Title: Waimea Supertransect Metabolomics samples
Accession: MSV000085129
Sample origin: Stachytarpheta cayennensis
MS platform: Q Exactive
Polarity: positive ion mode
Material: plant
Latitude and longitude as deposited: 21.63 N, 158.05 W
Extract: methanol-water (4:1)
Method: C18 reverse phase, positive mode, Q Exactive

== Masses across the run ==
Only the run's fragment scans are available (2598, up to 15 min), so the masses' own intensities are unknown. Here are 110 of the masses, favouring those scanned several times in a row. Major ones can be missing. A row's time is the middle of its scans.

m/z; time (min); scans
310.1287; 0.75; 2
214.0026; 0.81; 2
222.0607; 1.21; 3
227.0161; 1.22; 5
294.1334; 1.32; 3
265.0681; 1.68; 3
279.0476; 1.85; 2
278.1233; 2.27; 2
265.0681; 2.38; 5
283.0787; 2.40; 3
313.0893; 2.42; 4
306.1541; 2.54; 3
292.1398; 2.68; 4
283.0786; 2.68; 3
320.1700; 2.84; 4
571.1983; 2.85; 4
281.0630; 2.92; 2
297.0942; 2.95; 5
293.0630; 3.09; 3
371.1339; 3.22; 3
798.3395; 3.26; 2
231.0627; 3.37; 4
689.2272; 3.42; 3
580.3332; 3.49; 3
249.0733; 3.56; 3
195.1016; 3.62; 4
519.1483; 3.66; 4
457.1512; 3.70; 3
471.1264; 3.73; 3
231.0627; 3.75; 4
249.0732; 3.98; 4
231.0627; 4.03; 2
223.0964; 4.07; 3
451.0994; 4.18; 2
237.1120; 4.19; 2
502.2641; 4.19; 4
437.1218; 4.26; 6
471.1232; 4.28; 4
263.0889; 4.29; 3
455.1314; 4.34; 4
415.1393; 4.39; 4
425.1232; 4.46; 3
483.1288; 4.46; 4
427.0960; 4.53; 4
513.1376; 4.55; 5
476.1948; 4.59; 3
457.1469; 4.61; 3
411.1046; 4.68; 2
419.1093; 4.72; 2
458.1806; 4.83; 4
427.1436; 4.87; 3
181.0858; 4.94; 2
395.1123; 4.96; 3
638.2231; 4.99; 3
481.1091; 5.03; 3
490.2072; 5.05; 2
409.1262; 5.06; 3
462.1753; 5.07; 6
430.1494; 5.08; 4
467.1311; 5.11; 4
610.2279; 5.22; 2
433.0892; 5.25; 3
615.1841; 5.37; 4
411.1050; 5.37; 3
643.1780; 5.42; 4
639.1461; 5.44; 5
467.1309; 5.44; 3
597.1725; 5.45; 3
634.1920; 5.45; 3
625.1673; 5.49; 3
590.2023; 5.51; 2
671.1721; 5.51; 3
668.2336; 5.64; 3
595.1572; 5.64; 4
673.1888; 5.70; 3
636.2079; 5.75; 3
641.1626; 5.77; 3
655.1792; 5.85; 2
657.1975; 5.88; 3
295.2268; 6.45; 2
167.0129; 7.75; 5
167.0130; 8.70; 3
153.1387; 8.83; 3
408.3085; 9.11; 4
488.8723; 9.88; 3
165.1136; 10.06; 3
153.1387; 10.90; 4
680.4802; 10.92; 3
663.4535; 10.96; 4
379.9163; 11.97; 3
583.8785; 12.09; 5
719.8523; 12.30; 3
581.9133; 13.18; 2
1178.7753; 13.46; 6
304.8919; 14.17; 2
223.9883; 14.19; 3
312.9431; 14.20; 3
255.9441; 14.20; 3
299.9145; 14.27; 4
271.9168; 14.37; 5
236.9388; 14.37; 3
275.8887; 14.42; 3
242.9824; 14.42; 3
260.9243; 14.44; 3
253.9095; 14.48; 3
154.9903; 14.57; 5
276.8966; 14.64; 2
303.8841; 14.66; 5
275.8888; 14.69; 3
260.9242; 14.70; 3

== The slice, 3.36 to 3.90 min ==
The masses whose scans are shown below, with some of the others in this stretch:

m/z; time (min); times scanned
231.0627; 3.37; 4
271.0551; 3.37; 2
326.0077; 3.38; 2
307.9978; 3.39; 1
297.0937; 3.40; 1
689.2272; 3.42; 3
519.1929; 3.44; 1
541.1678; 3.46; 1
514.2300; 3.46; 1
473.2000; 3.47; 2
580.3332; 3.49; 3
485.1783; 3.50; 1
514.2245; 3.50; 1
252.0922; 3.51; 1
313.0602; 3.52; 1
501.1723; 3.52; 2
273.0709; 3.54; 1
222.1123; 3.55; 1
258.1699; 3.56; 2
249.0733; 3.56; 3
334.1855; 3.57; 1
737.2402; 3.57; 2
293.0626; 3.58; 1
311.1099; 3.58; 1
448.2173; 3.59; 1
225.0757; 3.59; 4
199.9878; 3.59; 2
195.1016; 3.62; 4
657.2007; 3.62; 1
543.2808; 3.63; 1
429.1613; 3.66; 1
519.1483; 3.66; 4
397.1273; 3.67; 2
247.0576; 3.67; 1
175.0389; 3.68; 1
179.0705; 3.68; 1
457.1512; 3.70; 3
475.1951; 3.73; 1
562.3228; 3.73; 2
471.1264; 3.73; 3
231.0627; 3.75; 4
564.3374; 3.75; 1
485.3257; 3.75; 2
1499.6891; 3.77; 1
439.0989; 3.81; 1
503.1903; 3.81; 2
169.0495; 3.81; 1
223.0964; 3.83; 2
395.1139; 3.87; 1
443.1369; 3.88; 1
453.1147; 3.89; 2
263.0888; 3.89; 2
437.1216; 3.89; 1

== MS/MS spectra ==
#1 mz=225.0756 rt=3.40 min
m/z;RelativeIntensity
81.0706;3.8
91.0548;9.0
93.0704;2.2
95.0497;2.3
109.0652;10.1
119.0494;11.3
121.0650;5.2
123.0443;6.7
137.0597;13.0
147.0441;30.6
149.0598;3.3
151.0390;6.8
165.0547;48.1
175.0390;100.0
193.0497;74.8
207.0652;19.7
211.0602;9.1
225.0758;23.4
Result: Composition C11H13O5+; not identified further.
Peak formulas, by exact mass:
91.0548 C7H7+
109.0652 C7H9O+
119.0494 C8H7O+
121.0650 C8H9O+
123.0443 C7H7O2+
137.0597 C8H9O2+ loss of C3H4O3
147.0441 C9H7O2+ loss of C2H6O3
151.0390 C8H7O3+ loss of C3H6O2
165.0547 C9H9O3+ loss of C2H4O2
175.0390 C10H7O3+
193.0497 C10H9O4+ loss of CH4O
207.0652 C11H11O4+ loss of H2O
211.0602 C10H11O5+ loss of CH2
225.0758 C11H13O5+ precursor

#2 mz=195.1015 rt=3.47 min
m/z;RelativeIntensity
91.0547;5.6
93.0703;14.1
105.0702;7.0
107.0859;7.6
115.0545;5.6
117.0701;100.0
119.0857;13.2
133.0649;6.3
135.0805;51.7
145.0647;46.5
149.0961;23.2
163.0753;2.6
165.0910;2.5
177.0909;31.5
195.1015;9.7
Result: Composition C11H15O3+; not identified further.
Peak formulas, by exact mass:
91.0547 C7H7+
93.0703 C7H9+
105.0702 C8H9+ loss of C3H6O3
107.0859 C8H11+ loss of C3H4O3
115.0545 C9H7+
117.0701 C9H9+ loss of C2H6O3
119.0857 C9H11+ loss of C2H4O3
133.0649 C9H9O+ loss of C2H6O2
135.0805 C9H11O+ loss of C2H4O2
145.0647 C10H9O+
149.0961 C10H13O+ loss of CH2O2
177.0909 C11H13O2+ loss of H2O
195.1015 C11H15O3+ precursor

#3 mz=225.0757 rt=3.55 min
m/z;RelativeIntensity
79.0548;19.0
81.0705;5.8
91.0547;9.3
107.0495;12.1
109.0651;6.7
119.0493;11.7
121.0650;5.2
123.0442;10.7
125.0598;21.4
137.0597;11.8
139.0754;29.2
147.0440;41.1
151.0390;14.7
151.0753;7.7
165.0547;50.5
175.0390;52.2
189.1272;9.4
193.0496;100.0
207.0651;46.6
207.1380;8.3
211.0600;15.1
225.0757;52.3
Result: Ion C11H13O5+, likely [M+H]+ of C11H12O5; structure open.
Peak formulas, by exact mass:
79.0548 C6H7+
81.0705 C6H9+
91.0547 C7H7+
107.0495 C7H7O+
109.0651 C7H9O+
119.0493 C8H7O+
121.0650 C8H9O+
123.0442 C7H7O2+
125.0598 C7H9O2+
137.0597 C8H9O2+ loss of C3H4O3
139.0754 C8H11O2+ loss of C3H2O3
147.0440 C9H7O2+ loss of C2H6O3
151.0390 C8H7O3+ loss of C3H6O2
151.0753 C9H11O2+ loss of C2H2O3
165.0547 C9H9O3+ loss of C2H4O2
175.0390 C10H7O3+
193.0496 C10H9O4+ loss of CH4O
207.0651 C11H11O4+ loss of H2O
211.0600 C10H11O5+ loss of CH2
225.0757 C11H13O5+ precursor

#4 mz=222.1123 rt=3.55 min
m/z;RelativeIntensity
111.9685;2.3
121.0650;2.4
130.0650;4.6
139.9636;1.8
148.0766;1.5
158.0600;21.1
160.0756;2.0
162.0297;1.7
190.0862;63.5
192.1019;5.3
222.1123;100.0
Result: Composition C12H16NO3+; not identified further.
Peak formulas, by exact mass:
130.0650 C9H8N+ loss of C3H8O3
158.0600 C10H8NO+
190.0862 C11H12NO2+ loss of CH4O
192.1019 C11H14NO2+ loss of CH2O
222.1123 C12H16NO3+ precursor

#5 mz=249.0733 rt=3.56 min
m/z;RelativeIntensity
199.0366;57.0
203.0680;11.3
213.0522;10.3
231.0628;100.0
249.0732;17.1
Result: [M+Na]+ of C11H14O5; best candidate, uncertain: Genipin, COC(=O)C1=COC(O)C2C(CO)=CCC12. Likely class: Prenol lipids.
Chance of each structure for C11H14O5 [M+Na]+:
Genipin, COC(=O)C1=COC(O)C2C(CO)=CCC12 0.58
COC(=O)C1=C2CCC(C)=C2C(O)OC1O 0.07
none of these 0.35
Peak formulas, by exact mass:
203.0680 C10H12NaO3+ loss of CH2O2
231.0628 C11H12NaO4+ loss of H2O
249.0732 C11H14NaO5+ precursor

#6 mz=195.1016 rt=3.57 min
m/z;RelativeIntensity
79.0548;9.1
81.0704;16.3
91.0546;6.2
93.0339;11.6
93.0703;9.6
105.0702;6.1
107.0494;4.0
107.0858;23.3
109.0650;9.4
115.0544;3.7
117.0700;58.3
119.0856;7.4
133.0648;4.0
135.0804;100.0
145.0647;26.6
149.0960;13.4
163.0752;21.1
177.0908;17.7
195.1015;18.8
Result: Composition C11H15O3+; not identified further.
Peak formulas, by exact mass:
79.0548 C6H7+
81.0704 C6H9+
91.0546 C7H7+
93.0339 C6H5O+
93.0703 C7H9+
105.0702 C8H9+ loss of C3H6O3
107.0858 C8H11+ loss of C3H4O3
109.0650 C7H9O+ loss of C4H6O2
117.0700 C9H9+ loss of C2H6O3
119.0856 C9H11+ loss of C2H4O3
133.0648 C9H9O+ loss of C2H6O2
135.0804 C9H11O+ loss of C2H4O2
145.0647 C10H9O+
149.0960 C10H13O+ loss of CH2O2
163.0752 C10H11O2+ loss of CH4O
177.0908 C11H13O2+ loss of H2O
195.1015 C11H15O3+ precursor

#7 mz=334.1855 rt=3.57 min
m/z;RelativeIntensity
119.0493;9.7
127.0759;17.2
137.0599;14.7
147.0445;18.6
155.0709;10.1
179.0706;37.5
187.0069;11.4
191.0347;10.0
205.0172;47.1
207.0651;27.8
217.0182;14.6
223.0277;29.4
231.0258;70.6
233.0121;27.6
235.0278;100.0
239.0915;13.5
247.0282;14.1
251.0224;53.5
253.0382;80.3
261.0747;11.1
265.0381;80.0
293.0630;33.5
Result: Low-mass fragments fit 155.0709 C8H11O3+, 127.0759 C7H11O2+.

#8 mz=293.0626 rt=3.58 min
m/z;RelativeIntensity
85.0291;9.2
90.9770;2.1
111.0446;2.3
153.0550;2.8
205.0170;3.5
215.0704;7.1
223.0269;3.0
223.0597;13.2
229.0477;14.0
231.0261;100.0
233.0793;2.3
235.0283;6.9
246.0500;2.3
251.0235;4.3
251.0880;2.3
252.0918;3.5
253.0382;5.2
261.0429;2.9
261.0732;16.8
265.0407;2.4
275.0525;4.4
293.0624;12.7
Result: Ion C12H14NaO7+, likely [M+Na]+ of C12H14O7; structure open.
Peak formulas, by exact mass:
85.0291 C4H5O2+
229.0477 C11H10NaO4+ loss of CH2O2 + H2O
231.0261 C10H8NaO5+ loss of C2H6O2
275.0525 C12H12NaO6+ loss of H2O
293.0624 C12H14NaO7+ precursor

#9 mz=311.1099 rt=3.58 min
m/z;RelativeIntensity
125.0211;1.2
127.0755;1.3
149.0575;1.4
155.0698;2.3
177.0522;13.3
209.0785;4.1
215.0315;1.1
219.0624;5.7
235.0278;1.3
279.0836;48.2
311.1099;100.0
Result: Ion C13H20NaO7+, likely [M+Na]+ of C13H20O7; structure open.
Peak formulas, by exact mass:
155.0698 C8H11O3+
177.0522 C8H10NaO3+
209.0785 C9H14NaO4+
219.0624 C10H12NaO4+ loss of C3H8O3
279.0836 C12H16NaO6+ loss of CH4O
311.1099 C13H20NaO7+ precursor

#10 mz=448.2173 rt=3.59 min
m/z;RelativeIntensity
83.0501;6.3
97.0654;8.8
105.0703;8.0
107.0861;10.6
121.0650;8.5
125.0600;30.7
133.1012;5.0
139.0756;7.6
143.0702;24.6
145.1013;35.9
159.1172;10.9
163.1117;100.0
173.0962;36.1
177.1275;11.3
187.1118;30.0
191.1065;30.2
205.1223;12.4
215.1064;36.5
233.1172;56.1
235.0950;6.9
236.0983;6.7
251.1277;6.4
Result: Ion C20H34NO10+, likely [M+NH4]+ of C20H30O10; structure open.
Chance of each structure for C20H30O10 [M+NH4]+:
CC(C=CC(=O)O)=CC=CCC(OC1OC(CO)C(O)C(O)C1O)C(C)CC(=O)O 0.41
none of these 0.59
Peak formulas, by exact mass:
83.0501 C5H7O+
97.0654 C6H9O+
105.0703 C8H9+
107.0861 C8H11+
121.0650 C8H9O+
125.0600 C7H9O2+
133.1012 C10H13+
139.0756 C8H11O2+
143.0702 C7H11O3+
145.1013 C11H13+
159.1172 C12H15+
163.1117 C11H15O+
173.0962 C12H13O+
177.1275 C12H17O+
187.1118 C13H15O+
191.1065 C12H15O2+
205.1223 C13H17O2+
215.1064 C14H15O2+
233.1172 C14H17O3+
251.1277 C14H19O4+

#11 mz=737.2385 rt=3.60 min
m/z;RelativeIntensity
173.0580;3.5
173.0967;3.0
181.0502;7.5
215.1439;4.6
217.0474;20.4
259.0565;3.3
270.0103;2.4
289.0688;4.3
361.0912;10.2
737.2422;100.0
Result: Ion C36H42NaO15+, likely [M+Na]+ of C36H42O15; structure open. Likely class: Lignan glycosides.
Peak formulas, by exact mass:
173.0580 C9H10NaO2+
173.0967 C12H13O+
181.0502 C9H9O4+
215.1439 C15H19O+
217.0474 C10H10NaO4+
289.0688 C13H14NaO6+
361.0912 C16H18NaO8+
737.2422 C36H42NaO15+ precursor

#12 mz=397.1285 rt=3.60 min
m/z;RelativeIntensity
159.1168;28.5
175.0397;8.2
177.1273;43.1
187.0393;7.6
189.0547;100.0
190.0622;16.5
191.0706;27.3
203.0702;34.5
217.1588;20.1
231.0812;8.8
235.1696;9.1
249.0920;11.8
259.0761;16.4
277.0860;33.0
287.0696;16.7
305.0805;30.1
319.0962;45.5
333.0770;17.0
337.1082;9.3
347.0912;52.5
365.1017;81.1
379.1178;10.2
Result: Composition C22H21O7+; not identified further.
Peak formulas, by exact mass:
159.1168 C12H15+
175.0397 C10H7O3+
187.0393 C11H7O3+
189.0547 C11H9O3+
190.0622 C11H10O3+•
191.0706 C11H11O3+
203.0702 C12H11O3+
231.0812 C17H11O+
249.0920 C17H13O2+
259.0761 C18H11O2+
277.0860 C18H13O3+
305.0805 C19H13O4+ loss of C3H8O3
319.0962 C20H15O4+ loss of C2H6O3
333.0770 C20H13O5+
337.1082 C20H17O5+ loss of C2H4O2
347.0912 C21H15O5+
365.1017 C21H17O6+ loss of CH4O
379.1178 C22H19O6+ loss of H2O

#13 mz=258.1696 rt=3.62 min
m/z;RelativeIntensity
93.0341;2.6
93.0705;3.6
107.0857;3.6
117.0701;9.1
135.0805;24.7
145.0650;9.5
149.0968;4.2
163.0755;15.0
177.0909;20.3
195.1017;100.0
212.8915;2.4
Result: Ion C13H24NO4+, likely [M+NH4]+ of C13H20O4; structure open.
Peak formulas, by exact mass:
117.0701 C9H9+
135.0805 C9H11O+
145.0650 C10H9O+
149.0968 C10H13O+
163.0755 C10H11O2+
177.0909 C11H13O2+
195.1017 C11H15O3+

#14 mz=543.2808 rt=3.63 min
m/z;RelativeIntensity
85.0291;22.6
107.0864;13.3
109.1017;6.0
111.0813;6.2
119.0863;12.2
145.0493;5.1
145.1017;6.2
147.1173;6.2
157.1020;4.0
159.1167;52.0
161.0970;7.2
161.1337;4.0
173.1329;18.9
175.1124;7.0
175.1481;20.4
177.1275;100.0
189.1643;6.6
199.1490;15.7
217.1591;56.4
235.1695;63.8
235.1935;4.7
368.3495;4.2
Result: Composition C27H43O11+; not identified further.
Peak formulas, by exact mass:
85.0291 C4H5O2+
107.0864 C8H11+
109.1017 C8H13+
111.0813 C7H11O+
119.0863 C9H11+
145.0493 C6H9O4+
145.1017 C11H13+
147.1173 C11H15+
157.1020 C12H13+
159.1167 C12H15+
161.0970 C11H13O+
173.1329 C13H17+
175.1124 C12H15O+
175.1481 C13H19+
177.1275 C12H17O+
189.1643 C14H21+
199.1490 C15H19+
217.1591 C15H21O+
235.1695 C15H23O2+

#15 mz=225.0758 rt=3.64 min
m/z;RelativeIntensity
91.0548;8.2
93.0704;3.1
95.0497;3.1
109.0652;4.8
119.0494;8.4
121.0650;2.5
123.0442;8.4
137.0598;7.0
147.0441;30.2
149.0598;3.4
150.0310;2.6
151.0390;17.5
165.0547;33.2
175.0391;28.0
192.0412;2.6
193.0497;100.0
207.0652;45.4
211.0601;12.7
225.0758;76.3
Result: Composition C11H13O5+; not identified further.
Peak formulas, by exact mass:
91.0548 C7H7+
109.0652 C7H9O+
119.0494 C8H7O+
123.0442 C7H7O2+
137.0598 C8H9O2+ loss of C3H4O3
147.0441 C9H7O2+ loss of C2H6O3
151.0390 C8H7O3+ loss of C3H6O2
165.0547 C9H9O3+ loss of C2H4O2
175.0391 C10H7O3+
193.0497 C10H9O4+ loss of CH4O
207.0652 C11H11O4+ loss of H2O
211.0601 C10H11O5+ loss of CH2
225.0758 C11H13O5+ precursor

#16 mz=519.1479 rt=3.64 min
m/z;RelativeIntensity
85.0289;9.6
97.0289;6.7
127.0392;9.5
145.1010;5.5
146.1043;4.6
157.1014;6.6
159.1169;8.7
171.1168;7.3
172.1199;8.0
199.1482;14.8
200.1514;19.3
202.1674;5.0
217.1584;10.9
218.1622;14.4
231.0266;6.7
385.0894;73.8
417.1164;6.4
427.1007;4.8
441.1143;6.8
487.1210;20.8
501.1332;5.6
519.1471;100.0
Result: Ion C23H28NaO12+, likely [M+Na]+ of C23H28O12; structure open.
Peak formulas, by exact mass:
85.0289 C4H5O2+
97.0289 C5H5O2+
127.0392 C6H7O3+
145.1010 C11H13+
157.1014 C12H13+
159.1169 C12H15+
171.1168 C13H15+
199.1482 C15H19+
217.1584 C15H21O+
231.0266 C10H8NaO5+
385.0894 C18H18NaO8+
417.1164 C19H22NaO9+
427.1007 C20H20NaO9+ loss of C3H8O3
487.1210 C22H24NaO11+ loss of CH4O
519.1471 C23H28NaO12+ precursor

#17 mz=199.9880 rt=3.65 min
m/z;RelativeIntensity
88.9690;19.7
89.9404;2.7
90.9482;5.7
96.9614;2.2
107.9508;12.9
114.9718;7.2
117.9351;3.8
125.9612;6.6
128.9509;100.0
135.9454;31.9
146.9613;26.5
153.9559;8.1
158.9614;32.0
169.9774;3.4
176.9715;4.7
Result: Likely inorganic or metal-containing ion.

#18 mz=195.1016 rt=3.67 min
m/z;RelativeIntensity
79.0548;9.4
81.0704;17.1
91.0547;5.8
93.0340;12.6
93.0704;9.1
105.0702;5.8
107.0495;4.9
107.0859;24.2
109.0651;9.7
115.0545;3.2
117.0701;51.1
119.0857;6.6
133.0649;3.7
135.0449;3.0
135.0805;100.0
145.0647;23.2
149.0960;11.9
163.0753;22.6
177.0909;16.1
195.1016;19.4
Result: Composition C11H15O3+; not identified further.
Peak formulas, by exact mass:
79.0548 C6H7+
81.0704 C6H9+
91.0547 C7H7+
93.0340 C6H5O+
93.0704 C7H9+
105.0702 C8H9+ loss of C3H6O3
107.0495 C7H7O+ loss of C4H8O2
107.0859 C8H11+ loss of C3H4O3
109.0651 C7H9O+ loss of C4H6O2
117.0701 C9H9+ loss of C2H6O3
119.0857 C9H11+ loss of C2H4O3
135.0805 C9H11O+ loss of C2H4O2
145.0647 C10H9O+
149.0960 C10H13O+ loss of CH2O2
163.0753 C10H11O2+ loss of CH4O
177.0909 C11H13O2+ loss of H2O
195.1016 C11H15O3+ precursor

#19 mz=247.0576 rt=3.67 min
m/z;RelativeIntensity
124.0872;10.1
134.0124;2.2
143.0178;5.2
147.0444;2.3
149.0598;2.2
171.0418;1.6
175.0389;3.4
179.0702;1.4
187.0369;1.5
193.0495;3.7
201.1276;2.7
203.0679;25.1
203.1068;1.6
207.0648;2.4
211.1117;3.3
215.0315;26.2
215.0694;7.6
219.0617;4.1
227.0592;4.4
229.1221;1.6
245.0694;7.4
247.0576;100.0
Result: Ion C11H12NaO5+, likely [M+Na]+ of C11H12O5; structure open.
Chance of each structure for C11H12O5 [M+Na]+:
Elenolide, CC=C(C=O)C1CC(=O)OC=C1C(=O)OC 0.10
none of these 0.90
Peak formulas, by exact mass:
147.0444 C9H7O2+
149.0598 C9H9O2+ loss of C2H3NaO3
171.0418 C9H8NaO2+ loss of C2H4O3
175.0389 C10H7O3+
179.0702 C10H11O3+ loss of CHNaO2
187.0369 C9H8NaO3+ loss of C2H4O2
193.0495 C10H9O4+ loss of CH3NaO
203.0679 C10H12NaO3+ loss of CO2
207.0648 C11H11O4+ loss of HNaO
215.0315 C10H8NaO4+ loss of CH4O
247.0576 C11H12NaO5+ precursor

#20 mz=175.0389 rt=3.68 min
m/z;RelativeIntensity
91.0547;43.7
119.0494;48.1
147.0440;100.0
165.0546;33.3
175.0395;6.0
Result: Composition C10H7O3+; not identified further.
Peak formulas, by exact mass:
91.0547 C7H7+ loss of C3O3
119.0494 C8H7O+ loss of C2O2
147.0440 C9H7O2+ loss of CO
175.0395 C10H7O3+ precursor

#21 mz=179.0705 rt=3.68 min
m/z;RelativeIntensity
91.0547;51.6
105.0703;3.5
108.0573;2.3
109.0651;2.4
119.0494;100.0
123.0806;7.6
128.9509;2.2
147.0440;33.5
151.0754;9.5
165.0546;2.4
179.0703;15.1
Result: Composition C10H11O3+; not identified further.
Peak formulas, by exact mass:
91.0547 C7H7+ loss of C3H4O3
119.0494 C8H7O+ loss of C2H4O2
123.0806 C8H11O+ loss of C2O2
147.0440 C9H7O2+ loss of CH4O
151.0754 C9H11O2+ loss of CO
179.0703 C10H11O3+ precursor

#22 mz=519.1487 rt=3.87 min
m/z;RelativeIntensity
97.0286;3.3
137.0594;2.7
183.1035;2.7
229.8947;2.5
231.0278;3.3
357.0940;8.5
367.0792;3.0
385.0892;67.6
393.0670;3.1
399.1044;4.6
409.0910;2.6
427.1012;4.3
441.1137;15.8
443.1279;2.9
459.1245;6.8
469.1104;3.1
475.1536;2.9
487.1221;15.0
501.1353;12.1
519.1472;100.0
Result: Ion C23H28NaO12+, likely [M+Na]+ of C23H28O12; structure open.
Peak formulas, by exact mass:
97.0286 C5H5O2+
137.0594 C8H9O2+
231.0278 C10H8NaO5+
367.0792 C18H16NaO7+
385.0892 C18H18NaO8+
427.1012 C20H20NaO9+ loss of C3H8O3
487.1221 C22H24NaO11+ loss of CH4O
519.1472 C23H28NaO12+ precursor

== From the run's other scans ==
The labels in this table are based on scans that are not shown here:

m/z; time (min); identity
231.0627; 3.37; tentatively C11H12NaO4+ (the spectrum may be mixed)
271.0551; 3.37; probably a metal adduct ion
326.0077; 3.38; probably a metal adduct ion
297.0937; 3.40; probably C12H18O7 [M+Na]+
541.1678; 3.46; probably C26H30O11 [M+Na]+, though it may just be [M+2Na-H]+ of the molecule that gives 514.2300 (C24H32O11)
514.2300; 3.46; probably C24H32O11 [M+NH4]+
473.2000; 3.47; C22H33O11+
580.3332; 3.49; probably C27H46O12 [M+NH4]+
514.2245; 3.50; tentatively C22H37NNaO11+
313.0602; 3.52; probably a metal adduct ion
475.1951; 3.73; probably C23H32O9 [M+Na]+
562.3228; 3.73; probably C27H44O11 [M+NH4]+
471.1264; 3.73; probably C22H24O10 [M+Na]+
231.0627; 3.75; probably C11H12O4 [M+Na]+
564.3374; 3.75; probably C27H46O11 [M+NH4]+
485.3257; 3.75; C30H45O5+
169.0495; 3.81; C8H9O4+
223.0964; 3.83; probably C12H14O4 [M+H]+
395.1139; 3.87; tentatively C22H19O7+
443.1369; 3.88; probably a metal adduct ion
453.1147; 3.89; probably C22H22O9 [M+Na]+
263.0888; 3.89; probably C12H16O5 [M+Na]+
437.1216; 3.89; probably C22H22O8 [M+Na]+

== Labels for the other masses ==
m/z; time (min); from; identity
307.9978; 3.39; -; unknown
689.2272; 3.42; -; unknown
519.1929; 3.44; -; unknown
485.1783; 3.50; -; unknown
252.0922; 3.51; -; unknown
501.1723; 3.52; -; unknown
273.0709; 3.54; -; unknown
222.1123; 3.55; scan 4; C12H16NO3+
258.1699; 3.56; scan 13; probably C13H20O4 [M+NH4]+
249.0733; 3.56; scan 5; tentatively Genipin, C11H14O5 [M+Na]+
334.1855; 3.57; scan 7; unknown
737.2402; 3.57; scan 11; probably C36H42O15 [M+Na]+
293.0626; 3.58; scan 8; probably C12H14O7 [M+Na]+
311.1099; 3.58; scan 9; probably C13H20O7 [M+Na]+
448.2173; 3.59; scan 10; probably C20H30O10 [M+NH4]+
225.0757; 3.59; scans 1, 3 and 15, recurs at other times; probably C11H12O5 [M+H]+ (perhaps background, or a peak's tail)
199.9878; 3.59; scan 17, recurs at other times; probably an inorganic or metal-containing ion (perhaps background, or a peak's tail)
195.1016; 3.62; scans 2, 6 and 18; C11H15O3+
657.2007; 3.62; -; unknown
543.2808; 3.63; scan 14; C27H43O11+
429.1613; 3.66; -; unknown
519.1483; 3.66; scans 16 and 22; probably C23H28O12 [M+Na]+
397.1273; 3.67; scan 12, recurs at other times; C22H21O7+ (perhaps background, or a peak's tail)
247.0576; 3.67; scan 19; probably C11H12O5 [M+Na]+
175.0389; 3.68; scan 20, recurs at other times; C10H7O3+ (perhaps background, or a peak's tail)
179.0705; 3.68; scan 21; C10H11O3+
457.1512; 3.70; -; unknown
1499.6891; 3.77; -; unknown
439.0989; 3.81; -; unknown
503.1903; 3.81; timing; probably [2M+Na]+ of the molecule that gives 263.0888 (C12H16O5)

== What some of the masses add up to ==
- At 3.89 min, 2 masses probably come from one molecule, C12H16O5: 263.0888 [M+Na]+ and 503.1903 [2M+Na]+.